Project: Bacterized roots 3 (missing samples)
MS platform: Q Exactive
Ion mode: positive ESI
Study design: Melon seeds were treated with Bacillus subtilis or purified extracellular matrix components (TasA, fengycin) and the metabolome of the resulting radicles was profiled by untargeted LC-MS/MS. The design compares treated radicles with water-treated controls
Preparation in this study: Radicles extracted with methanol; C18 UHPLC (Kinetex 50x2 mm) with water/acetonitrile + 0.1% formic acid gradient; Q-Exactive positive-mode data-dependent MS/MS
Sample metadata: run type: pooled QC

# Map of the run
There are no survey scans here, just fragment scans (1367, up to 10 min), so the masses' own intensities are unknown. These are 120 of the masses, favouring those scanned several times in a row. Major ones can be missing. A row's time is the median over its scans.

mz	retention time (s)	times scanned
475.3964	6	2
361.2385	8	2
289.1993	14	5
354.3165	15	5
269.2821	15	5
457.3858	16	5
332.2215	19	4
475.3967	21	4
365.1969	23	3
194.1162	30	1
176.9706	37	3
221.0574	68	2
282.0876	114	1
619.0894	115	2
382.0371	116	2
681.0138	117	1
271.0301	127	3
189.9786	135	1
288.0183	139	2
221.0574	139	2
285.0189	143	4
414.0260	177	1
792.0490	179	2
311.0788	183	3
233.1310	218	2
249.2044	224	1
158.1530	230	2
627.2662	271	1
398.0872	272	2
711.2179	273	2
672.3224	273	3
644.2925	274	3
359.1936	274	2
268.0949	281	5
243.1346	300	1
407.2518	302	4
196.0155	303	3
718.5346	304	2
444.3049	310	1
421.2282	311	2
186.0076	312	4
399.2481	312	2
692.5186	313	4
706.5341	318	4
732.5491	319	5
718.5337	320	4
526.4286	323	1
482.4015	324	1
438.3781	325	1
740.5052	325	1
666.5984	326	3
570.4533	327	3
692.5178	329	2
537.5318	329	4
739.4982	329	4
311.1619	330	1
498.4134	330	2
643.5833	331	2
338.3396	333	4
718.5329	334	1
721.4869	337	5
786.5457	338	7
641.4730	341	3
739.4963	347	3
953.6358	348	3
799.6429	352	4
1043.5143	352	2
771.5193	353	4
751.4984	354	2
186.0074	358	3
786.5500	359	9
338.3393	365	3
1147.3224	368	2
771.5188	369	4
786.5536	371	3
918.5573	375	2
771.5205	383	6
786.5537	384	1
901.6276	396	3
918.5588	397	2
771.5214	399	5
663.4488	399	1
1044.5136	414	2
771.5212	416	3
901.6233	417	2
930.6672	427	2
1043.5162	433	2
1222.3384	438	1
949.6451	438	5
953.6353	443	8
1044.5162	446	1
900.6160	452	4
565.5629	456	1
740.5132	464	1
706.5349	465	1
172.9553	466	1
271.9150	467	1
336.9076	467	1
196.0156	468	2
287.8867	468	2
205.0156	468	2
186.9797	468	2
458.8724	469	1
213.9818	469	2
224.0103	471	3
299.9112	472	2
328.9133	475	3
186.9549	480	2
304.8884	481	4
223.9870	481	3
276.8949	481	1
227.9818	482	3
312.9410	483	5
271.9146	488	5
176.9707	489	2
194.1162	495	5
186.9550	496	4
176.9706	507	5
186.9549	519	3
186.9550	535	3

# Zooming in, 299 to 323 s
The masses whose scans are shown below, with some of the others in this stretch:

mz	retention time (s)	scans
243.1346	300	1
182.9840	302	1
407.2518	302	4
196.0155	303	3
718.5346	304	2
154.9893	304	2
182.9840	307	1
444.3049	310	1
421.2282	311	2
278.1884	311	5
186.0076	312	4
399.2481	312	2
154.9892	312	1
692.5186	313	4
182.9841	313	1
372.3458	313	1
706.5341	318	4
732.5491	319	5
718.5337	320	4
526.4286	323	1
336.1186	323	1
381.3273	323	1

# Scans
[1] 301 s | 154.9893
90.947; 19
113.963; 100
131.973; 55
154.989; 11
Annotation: Likely inorganic or metal-containing ion.

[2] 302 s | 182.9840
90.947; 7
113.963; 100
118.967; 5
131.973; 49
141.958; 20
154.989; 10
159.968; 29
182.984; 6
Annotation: Likely inorganic or metal-containing ion.

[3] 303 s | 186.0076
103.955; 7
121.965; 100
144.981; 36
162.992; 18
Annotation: Likely inorganic or metal-containing ion.

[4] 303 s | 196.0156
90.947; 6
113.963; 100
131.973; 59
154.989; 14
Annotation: Likely inorganic or metal-containing ion.

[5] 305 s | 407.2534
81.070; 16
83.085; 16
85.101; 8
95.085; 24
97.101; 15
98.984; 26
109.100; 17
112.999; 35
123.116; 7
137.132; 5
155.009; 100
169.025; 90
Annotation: C20H40O6P+; most likely C20H39O6P as [M+H]+. No structure assigned. This scan alone may not settle the call.
Chance of each structure:
0.11 CCCCCCCCCCCCCCCC(=O)OCC1COP(=O)(OC)O1 as [M+H]+ (in silico)
0.06 CCCCCCCCCCCCCCCC(=O)OCC(O)COP(=O)(O)OC as [M+H-H2O]+
0.83 something else

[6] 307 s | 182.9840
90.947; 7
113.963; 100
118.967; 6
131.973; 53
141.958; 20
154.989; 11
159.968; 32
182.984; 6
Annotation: Likely inorganic or metal-containing ion.

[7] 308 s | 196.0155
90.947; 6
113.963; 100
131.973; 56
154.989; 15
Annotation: Likely inorganic or metal-containing ion.

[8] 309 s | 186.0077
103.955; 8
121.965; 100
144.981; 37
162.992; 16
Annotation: Likely inorganic or metal-containing ion.

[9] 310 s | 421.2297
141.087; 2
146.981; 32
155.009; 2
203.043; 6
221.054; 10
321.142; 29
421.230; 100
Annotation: C18H39NaO7P+; most likely C18H39O7P as [M+Na]+. No structure assigned. Likely class: Organic phosphoric acids and derivatives.
Chance of each structure for C18H39O7P [M+Na]+:
0.17 Tri(butoxyethyl)phosphate, CCCCOCCOP(=O)(OCCOCCCC)OCCOCCCC
0.83 something else

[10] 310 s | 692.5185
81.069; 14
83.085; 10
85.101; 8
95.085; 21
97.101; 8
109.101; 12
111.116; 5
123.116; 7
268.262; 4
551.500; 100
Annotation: Lipid: PE 32:0 (C37H74NO8P, [M+H]+).

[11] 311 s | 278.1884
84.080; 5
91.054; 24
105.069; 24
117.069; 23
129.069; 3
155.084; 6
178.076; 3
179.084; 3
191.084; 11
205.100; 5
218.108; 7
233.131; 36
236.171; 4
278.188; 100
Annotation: Fragments: 233.131 C18H17+, 105.069 C8H9+, 91.054 C7H7+. Putatively Amitriptyline (C20H23N, [M+H]+): CN(C)CCC=C1c2ccccc2CCc2ccccc21. Compound class: Dibenzocycloheptenes.

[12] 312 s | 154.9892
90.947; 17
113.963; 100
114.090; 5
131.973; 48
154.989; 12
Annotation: Probably not a sample metabolite as such: iron adduct ion, FeC4H7N2O+.

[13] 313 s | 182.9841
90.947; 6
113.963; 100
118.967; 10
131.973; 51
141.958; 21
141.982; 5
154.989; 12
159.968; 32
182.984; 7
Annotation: Likely inorganic or metal-containing ion.

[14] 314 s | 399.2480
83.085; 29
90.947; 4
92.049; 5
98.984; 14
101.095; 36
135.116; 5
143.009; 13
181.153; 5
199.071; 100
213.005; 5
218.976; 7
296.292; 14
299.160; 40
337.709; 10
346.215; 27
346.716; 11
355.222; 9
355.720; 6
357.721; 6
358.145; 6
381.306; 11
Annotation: Likely Tri(butoxyethyl)phosphate, CCCCOCCOP(=O)(OCCOCCCC)OCCOCCCC (C18H39O7P, [M+H]+). Likely class: Organic phosphoric acids and derivatives.
Chance of each structure for C18H39O7P [M+H]+:
0.90 Tri(butoxyethyl)phosphate, CCCCOCCOP(=O)(OCCOCCCC)OCCOCCCC
0.10 something else

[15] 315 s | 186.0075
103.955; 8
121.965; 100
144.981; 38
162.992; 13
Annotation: Likely inorganic or metal-containing ion.

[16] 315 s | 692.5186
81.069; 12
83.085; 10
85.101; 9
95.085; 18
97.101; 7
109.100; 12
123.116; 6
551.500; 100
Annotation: Fragments are those of a phosphatidylethanolamine. Mass fits PE 32:0, C37H74NO8P, as [M+H]+.

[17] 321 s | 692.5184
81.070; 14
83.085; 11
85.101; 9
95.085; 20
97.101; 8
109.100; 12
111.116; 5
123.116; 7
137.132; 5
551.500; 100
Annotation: Level 3: PE 32:0 | C37H74NO8P | [M+H]+. Only the total of carbons and double bonds is known.

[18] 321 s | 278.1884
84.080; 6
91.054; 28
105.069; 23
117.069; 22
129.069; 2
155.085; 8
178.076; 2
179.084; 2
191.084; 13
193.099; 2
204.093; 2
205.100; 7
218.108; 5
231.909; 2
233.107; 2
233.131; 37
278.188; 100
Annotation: Assigned product ions: 233.131 C18H17+, 191.084 C15H11+, 155.085 C12H11+, 117.069 C9H9+, 105.069 C8H9+, 91.054 C7H7+. [M+H]+ of Amitriptyline (C20H23N); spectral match. CN(C)CCC=C1c2ccccc2CCc2ccccc21. Compound class: Benzenoids / Dibenzocycloheptenes.

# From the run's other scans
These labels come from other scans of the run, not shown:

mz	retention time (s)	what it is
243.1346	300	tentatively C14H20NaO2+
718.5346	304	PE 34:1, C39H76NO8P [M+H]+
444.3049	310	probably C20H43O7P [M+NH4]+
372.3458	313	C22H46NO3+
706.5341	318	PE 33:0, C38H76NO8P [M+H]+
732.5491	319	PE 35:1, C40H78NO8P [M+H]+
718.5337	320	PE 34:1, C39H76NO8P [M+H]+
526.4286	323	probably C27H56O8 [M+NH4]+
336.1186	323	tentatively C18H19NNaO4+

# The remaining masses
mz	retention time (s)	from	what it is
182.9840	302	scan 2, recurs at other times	probably an inorganic or metal-containing ion (perhaps background, or a peak's tail)
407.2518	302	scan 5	probably C20H39O6P [M+H]+
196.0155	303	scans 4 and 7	probably an inorganic or metal-containing ion
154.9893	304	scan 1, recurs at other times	probably an inorganic or metal-containing ion (perhaps background, or a peak's tail)
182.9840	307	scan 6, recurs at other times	probably an inorganic or metal-containing ion (perhaps background, or a peak's tail)
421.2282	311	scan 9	probably C18H39O7P [M+Na]+
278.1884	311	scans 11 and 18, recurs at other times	putatively Amitriptyline, C20H23N [M+H]+ (perhaps background, or a peak's tail)
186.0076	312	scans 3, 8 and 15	probably an inorganic or metal-containing ion
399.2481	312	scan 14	likely Tri(butoxyethyl)phosphate, C18H39O7P [M+H]+, usually a lab contaminant
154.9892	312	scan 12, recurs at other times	probably an iron adduct ion (perhaps background, or a peak's tail)
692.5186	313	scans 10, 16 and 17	PE 32:0, C37H74NO8P [M+H]+
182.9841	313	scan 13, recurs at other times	probably an inorganic or metal-containing ion (perhaps background, or a peak's tail)
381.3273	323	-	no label